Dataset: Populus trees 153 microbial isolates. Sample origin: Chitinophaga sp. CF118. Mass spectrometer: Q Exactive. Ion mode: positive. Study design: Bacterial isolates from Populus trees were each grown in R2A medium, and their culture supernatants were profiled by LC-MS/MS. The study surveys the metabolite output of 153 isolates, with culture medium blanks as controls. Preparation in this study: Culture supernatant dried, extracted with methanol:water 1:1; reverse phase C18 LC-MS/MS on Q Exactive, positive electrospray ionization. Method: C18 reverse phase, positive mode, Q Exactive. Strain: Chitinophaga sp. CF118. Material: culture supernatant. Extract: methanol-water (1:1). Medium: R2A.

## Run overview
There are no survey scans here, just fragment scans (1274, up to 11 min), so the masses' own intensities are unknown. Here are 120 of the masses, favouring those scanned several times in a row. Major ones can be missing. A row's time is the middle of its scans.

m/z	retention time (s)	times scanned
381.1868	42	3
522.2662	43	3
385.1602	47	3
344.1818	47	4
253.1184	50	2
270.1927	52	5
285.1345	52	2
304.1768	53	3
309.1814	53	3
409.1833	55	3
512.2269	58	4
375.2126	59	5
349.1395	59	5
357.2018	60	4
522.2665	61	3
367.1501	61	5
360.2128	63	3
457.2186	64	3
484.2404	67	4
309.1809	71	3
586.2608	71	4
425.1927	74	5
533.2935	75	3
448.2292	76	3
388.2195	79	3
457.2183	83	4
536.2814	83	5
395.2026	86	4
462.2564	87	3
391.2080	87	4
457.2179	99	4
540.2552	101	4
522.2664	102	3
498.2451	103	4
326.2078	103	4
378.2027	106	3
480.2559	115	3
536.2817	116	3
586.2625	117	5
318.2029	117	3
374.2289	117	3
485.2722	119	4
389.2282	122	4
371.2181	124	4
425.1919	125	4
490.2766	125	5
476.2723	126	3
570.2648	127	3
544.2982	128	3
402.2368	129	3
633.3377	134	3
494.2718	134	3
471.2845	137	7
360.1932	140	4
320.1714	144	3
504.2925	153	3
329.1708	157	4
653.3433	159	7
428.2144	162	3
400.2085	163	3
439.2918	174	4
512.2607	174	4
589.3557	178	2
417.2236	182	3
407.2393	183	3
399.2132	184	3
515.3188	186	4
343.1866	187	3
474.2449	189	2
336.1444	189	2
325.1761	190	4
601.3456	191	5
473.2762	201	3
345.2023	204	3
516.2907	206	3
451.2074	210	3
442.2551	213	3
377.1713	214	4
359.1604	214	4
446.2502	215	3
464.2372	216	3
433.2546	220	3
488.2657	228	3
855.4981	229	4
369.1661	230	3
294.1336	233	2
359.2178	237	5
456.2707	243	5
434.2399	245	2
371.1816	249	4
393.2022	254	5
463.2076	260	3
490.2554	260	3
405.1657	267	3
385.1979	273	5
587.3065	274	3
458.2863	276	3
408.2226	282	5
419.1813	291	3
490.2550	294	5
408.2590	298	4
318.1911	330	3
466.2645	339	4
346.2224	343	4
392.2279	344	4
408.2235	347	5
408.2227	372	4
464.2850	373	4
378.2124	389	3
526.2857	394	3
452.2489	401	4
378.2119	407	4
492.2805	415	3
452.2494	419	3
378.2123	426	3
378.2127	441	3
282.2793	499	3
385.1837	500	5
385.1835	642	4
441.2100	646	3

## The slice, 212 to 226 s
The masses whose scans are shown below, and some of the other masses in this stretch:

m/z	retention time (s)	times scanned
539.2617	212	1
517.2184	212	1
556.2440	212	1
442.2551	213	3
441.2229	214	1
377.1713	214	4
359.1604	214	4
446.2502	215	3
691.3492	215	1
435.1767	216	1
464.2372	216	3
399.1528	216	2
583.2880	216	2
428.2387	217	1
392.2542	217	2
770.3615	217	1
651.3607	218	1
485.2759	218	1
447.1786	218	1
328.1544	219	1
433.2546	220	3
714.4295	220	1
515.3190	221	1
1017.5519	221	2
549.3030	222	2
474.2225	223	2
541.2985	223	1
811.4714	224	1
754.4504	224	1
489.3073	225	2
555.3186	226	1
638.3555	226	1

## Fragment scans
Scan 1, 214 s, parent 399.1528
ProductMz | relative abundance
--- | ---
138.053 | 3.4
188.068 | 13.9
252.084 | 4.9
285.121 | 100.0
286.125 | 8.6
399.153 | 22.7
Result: Ion C19H24N2NaO6+, likely [M+Na]+ of C19H24N2O6; structure open.
Assigned peaks: m/z 188.068 C9H11NNaO2+ | m/z 252.084 C10H15NNaO5+ | m/z 285.121 C14H18N2NaO3+ | m/z 399.153 precursor

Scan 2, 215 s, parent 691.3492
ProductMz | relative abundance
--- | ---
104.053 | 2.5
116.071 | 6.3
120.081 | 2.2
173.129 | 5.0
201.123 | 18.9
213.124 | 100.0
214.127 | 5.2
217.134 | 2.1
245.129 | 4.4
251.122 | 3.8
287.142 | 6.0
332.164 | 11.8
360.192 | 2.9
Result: Best ion formula, uncertain: C33H51N6O8S+. Class: Polypeptides.
Assigned peaks: m/z 116.071 C5H10NO2+ | m/z 173.129 C8H17N2O2+ | m/z 201.123 C9H17N2O3+ | m/z 213.124 C10H17N2O3+ | m/z 245.129 C14H17N2O2+

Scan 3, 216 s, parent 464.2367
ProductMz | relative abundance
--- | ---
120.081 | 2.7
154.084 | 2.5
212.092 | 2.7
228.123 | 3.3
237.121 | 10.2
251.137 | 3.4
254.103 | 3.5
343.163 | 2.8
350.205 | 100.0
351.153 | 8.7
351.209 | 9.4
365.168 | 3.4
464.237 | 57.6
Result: Ion C21H35N3NaO7+, likely [M+Na]+ of C21H35N3O7; structure open. Class: Carboxylic acids and derivatives.
Assigned peaks: m/z 237.121 C10H18N2NaO3+ | m/z 350.205 C16H29N3NaO4+ | m/z 351.153 C15H24N2NaO6+ | m/z 464.237 precursor

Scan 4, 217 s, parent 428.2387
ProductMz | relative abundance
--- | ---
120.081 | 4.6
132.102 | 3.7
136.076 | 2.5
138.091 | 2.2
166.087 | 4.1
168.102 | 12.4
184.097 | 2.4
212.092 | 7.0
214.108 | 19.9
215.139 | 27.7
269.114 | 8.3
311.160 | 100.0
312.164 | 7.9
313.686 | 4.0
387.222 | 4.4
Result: Ion C20H34N3O7+, likely [M+H]+ of C20H33N3O7; structure open.
Assigned peaks: m/z 166.087 C9H12NO2+ | m/z 168.102 C9H14NO2+ | m/z 212.092 C10H14NO4+ | m/z 214.108 C10H16NO4+ | m/z 215.139 C10H19N2O3+ | m/z 269.114 C12H17N2O5+ | m/z 311.160 C15H23N2O5+

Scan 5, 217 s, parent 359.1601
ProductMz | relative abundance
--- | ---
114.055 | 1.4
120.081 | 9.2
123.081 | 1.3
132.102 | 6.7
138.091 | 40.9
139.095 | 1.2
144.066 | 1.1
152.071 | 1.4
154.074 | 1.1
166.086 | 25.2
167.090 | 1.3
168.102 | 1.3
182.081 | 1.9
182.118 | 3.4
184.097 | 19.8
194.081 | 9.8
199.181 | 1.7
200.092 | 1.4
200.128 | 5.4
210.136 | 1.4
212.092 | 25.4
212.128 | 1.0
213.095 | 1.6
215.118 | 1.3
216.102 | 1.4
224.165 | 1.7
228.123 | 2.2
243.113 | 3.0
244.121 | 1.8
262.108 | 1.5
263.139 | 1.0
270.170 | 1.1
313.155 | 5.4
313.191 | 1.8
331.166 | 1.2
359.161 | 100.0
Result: Ion formula C19H23N2O5+; adduct and structure open.
Assigned peaks: m/z 132.102 C6H14NO2+ | m/z 138.091 C8H12NO+ | m/z 166.086 C9H12NO2+ | m/z 182.081 C9H12NO3+ | m/z 182.118 C10H16NO2+ | m/z 184.097 C9H14NO3+ | m/z 194.081 C10H12NO3+ | m/z 200.128 C10H18NO3+ | m/z 212.092 C10H14NO4+ | m/z 228.123 C11H18NO4+ | m/z 243.113 C14H15N2O2+ | m/z 313.155 C18H21N2O3+ loss of CH2O2 | m/z 359.161 precursor

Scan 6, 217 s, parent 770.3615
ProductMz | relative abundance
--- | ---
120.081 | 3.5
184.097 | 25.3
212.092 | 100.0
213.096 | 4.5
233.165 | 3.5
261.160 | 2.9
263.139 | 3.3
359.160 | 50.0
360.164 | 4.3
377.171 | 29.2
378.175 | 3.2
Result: Ion C38H52N5O12+, likely [2M+NH4]+ of C19H24N2O6; structure open. Another ion of the same compound would help confirm this.
Assigned peaks: m/z 184.097 C9H14NO3+ | m/z 212.092 C10H14NO4+ | m/z 359.160 C19H23N2O5+ | m/z 377.171 C19H25N2O6+

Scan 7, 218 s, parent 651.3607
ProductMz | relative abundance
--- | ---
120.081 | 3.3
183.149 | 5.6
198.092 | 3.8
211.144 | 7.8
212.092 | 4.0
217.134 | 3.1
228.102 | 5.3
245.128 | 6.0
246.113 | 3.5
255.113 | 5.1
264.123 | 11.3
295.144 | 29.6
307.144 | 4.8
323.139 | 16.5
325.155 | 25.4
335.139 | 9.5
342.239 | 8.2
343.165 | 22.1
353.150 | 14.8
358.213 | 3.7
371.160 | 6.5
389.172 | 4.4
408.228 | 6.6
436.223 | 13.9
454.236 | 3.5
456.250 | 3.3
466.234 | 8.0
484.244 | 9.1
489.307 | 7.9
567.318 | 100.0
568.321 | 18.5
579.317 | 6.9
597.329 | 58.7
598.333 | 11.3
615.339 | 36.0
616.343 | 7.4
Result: Mass differences fit 2 H2O to 615.339, 3 H2O to 597.329.

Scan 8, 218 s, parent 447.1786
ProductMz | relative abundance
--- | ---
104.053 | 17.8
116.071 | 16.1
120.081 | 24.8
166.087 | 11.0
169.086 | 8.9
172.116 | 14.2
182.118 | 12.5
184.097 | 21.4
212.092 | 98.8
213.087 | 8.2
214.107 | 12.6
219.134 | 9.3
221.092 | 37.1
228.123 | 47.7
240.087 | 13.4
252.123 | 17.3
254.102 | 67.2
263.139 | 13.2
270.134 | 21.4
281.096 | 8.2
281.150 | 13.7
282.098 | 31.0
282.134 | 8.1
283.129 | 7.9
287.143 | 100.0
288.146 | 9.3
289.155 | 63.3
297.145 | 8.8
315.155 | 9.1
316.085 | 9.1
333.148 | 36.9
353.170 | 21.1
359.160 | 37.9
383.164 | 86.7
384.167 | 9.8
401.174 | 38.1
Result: Probably not a sample metabolite as such: calcium adduct ion, CaC15H36N2O8Cl+.

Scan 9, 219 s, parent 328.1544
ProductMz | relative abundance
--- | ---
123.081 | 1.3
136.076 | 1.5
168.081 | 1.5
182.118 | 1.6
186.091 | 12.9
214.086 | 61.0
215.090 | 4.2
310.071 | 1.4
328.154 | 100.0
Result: Ion C19H22NO4+, likely [M+H]+ of C19H21NO4; structure open.
Assigned peaks: m/z 186.091 C12H12NO+ | m/z 214.086 C13H12NO2+ | m/z 328.154 precursor

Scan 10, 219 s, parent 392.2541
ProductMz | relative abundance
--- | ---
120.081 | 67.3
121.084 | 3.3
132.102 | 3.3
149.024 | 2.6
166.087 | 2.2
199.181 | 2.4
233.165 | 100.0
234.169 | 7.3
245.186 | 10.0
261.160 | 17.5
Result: Tentatively Phe-Leu-Leu, CC(C)CC(NC(=O)C(CC(C)C)NC(=O)C(N)Cc1ccccc1)C(=O)O or a related isomer (C21H33N3O4, [M+H]+). Class: Polypeptides.
Assigned peaks: m/z 233.165 C14H21N2O+ | m/z 245.186 C12H25N2O3+ | m/z 261.160 C15H21N2O2+
Candidates for C21H33N3O4 [M+H]+, with the chance of each: Phe-Leu-Leu, CC(C)CC(NC(=O)C(CC(C)C)NC(=O)C(N)Cc1ccccc1)C(=O)O, p=34% | Phe-Leu-Ile, CCC(C)C(NC(=O)C(CC(C)C)NC(=O)C(N)Cc1ccccc1)C(=O)O, p=14% | Phe-Ile-Leu, CCC(C)C(NC(=O)C(N)Cc1ccccc1)C(=O)NC(CC(C)C)C(=O)O, p=8% | Phe-Ile-Ile, CCC(C)C(NC(=O)C(NC(=O)C(N)Cc1ccccc1)C(C)CC)C(=O)O, p=5% | something else, p=39%

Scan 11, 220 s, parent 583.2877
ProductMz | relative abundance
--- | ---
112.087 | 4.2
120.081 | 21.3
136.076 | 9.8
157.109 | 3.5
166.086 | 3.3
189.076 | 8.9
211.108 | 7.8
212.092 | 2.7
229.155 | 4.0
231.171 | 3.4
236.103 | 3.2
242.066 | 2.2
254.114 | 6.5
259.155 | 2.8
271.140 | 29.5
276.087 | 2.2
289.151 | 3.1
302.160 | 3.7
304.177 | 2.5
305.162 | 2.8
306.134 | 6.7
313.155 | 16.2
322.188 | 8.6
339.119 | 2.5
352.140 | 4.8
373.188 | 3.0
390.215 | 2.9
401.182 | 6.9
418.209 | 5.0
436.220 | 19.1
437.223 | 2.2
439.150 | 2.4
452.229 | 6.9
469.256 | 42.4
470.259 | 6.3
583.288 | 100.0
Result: Ion C29H39N6O7+, likely [M+H]+ of C29H38N6O7; structure open. Class: Polypeptides.
Assigned peaks: m/z 112.087 C5H10N3+ | m/z 136.076 C8H10NO+ | m/z 157.109 C6H13N4O+ | m/z 166.086 C9H12NO2+ | m/z 189.076 C8H13O5+ | m/z 211.108 C10H15N2O3+ | m/z 212.092 C10H14NO4+ | m/z 229.155 C11H21N2O3+ | m/z 231.171 C11H23N2O3+ | m/z 236.103 C11H14N3O3+ | m/z 242.066 C10H12NO6+ | m/z 254.114 C11H16N3O4+ | m/z 259.155 C14H19N4O+ | m/z 271.140 C11H19N4O4+ | m/z 276.087 C14H14NO5+ | m/z 289.151 C11H21N4O5+ | m/z 305.162 C15H21N4O3+ | m/z 313.155 C18H21N2O3+ | m/z 322.188 C15H24N5O3+ | m/z 373.188 C19H25N4O4+ | m/z 390.215 C19H28N5O4+ | m/z 401.182 C20H25N4O5+ | m/z 418.209 C20H28N5O5+ | m/z 436.220 C20H30N5O6+ | m/z 439.150 C23H23N2O7+ | m/z 452.229 C24H30N5O4+ | m/z 469.256 C24H33N6O4+ | m/z 583.288 precursor

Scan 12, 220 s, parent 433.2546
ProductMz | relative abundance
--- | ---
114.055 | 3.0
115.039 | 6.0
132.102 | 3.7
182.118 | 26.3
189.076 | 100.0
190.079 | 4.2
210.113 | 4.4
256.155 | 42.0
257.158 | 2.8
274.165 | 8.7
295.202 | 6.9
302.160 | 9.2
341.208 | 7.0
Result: Ion C20H37N2O8+, likely [M+H]+ of C20H36N2O8; structure open. Class: Carboxylic acids and derivatives.
Assigned peaks: m/z 115.039 C5H7O3+ | m/z 182.118 C10H16NO2+ | m/z 189.076 C8H13O5+ | m/z 210.113 C11H16NO3+ | m/z 256.155 C13H22NO4+ | m/z 274.165 C13H24NO5+ | m/z 295.202 C16H27N2O3+ | m/z 302.160 C14H24NO6+ | m/z 341.208 C17H29N2O5+ loss of C3H8O3

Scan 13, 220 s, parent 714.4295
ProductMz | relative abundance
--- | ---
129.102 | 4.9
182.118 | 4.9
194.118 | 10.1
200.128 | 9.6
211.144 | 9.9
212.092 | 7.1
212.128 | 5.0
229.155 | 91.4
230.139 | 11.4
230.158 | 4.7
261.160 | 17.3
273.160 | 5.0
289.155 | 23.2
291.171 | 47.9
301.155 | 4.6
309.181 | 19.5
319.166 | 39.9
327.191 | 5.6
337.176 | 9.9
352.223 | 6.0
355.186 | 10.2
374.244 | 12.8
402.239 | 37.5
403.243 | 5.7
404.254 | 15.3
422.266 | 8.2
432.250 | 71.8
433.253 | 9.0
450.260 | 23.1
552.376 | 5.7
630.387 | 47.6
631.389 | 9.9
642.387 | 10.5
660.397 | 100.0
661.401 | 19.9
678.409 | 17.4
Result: Mass differences fit 2 H2O to 678.409, 3 H2O to 660.397.

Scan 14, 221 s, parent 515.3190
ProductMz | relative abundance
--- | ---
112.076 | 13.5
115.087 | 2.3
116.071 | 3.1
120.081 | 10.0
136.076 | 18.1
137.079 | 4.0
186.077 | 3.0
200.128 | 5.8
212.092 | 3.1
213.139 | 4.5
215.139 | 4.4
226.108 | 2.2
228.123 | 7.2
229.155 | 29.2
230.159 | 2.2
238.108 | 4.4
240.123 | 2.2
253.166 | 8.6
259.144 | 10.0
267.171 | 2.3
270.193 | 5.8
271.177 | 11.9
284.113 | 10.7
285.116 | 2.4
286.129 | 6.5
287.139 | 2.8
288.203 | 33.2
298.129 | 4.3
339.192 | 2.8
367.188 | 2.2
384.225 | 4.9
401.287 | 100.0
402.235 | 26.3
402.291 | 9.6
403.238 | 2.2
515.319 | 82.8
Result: Ion C23H43N6O7+, likely [M+H]+ of C23H42N6O7; structure open.
Assigned peaks: m/z 112.076 C6H10NO+ | m/z 136.076 C8H10NO+ | m/z 200.128 C10H18NO3+ | m/z 213.139 C14H17N2+ | m/z 215.139 C10H19N2O3+ | m/z 228.123 C11H18NO4+ | m/z 229.155 C11H21N2O3+ | m/z 253.166 C12H21N4O2+ | m/z 259.144 C15H19N2O2+ | m/z 270.193 C12H24N5O2+ | m/z 271.177 C12H23N4O3+ | m/z 284.113 C13H18NO6+ | m/z 286.129 C13H20NO6+ | m/z 288.203 C12H26N5O3+ | m/z 298.129 C14H20NO6+ | m/z 384.225 C17H30N5O5+ | m/z 401.287 C18H37N6O4+ | m/z 402.235 C17H32N5O6+ | m/z 515.319 precursor

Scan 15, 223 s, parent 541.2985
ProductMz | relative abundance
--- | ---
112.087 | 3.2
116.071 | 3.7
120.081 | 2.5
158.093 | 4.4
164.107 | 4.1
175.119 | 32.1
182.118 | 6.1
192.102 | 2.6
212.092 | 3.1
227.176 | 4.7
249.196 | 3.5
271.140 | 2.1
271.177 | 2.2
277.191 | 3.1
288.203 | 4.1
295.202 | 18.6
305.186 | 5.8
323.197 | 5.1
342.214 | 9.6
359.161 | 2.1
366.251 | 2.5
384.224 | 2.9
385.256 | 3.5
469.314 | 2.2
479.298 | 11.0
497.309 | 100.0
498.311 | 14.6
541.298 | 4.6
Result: Mass differences fit CO2 to 497.309.

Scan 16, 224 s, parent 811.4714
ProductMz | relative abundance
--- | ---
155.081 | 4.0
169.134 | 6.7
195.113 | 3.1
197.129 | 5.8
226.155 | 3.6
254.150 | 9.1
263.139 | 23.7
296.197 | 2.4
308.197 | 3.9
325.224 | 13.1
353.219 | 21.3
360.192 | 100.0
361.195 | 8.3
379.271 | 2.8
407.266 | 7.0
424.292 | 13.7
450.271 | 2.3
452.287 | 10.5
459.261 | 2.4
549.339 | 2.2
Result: Best ion formula, uncertain: C41H63N8O9+.
Assigned peaks: m/z 169.134 C9H17N2O+ | m/z 197.129 C10H17N2O2+ | m/z 254.150 C12H20N3O3+ | m/z 263.139 C14H19N2O3+

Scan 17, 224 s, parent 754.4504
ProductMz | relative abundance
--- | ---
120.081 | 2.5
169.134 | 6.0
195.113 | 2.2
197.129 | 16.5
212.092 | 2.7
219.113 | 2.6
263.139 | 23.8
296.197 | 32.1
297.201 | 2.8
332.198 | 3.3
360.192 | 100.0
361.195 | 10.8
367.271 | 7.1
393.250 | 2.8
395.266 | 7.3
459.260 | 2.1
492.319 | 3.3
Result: Ion C39H60N7O8+, likely [M+H]+ of C39H59N7O8; structure open. Class: Polypeptides.
Assigned peaks: m/z 169.134 C9H17N2O+ | m/z 197.129 C10H17N2O2+ | m/z 263.139 C14H19N2O3+ | m/z 296.197 C15H26N3O3+ | m/z 395.266 C20H35N4O4+
Candidates for C39H59N7O8 [M+H]+, with the chance of each: CC(C)C(N)C(=O)N1CCCC1C(=O)NC(C(=O)NC(C(=O)N1CCCC1C(=O)N1CCCC1C(=O)NC(Cc1ccccc1)C(=O)O)C(C)C)C(C)C (in silico), p=12% | something else, p=88%

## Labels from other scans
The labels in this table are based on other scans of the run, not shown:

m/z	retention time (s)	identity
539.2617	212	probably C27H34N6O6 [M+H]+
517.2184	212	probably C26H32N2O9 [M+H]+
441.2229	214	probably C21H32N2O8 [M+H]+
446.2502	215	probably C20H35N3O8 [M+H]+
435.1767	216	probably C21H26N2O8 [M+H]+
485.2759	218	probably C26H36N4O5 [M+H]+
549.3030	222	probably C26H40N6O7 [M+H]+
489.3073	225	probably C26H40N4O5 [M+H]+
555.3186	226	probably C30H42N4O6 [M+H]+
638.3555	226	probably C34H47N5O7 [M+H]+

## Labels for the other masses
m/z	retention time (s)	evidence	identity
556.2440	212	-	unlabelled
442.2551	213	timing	probably [M+H]+ of the molecule that gives 464.2372 (C21H35N3O7)
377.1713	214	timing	probably [M+H]+ of the molecule that gives 399.1528 (C19H24N2O6)
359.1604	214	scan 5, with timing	probably [M+H-H2O]+ of the molecule that gives 770.3615 (C19H24N2O6)
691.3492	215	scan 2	tentatively C33H51N6O8S+
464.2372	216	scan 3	probably C21H35N3O7 [M+Na]+
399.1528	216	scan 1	probably C19H24N2O6 [M+Na]+
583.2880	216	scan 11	probably C29H38N6O7 [M+H]+
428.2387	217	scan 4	probably C20H33N3O7 [M+H]+
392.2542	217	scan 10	tentatively Phe-Leu-Leu or an isomer, C21H33N3O4 [M+H]+
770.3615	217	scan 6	probably C19H24N2O6 [2M+NH4]+
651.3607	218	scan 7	unlabelled
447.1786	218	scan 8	probably a calcium adduct ion
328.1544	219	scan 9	probably C19H21NO4 [M+H]+
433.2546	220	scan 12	probably C20H36N2O8 [M+H]+
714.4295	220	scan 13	unlabelled
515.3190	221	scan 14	probably C23H42N6O7 [M+H]+
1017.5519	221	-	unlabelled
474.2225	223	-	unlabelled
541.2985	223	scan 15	unlabelled
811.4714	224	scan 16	tentatively C41H63N8O9+
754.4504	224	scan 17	probably C39H59N7O8 [M+H]+

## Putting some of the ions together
- At 216 s, 2 masses probably come from one molecule, C21H35N3O7: 464.2372 [M+Na]+ and 442.2551 [M+H]+.
- At 216 s, 2 masses probably come from one molecule, C19H24N2O6: 399.1528 [M+Na]+ and 377.1713 [M+H]+.
- At 217 s, 2 masses probably come from one molecule, C19H24N2O6: 770.3615 [2M+NH4]+ and 359.1604 [M+H-H2O]+.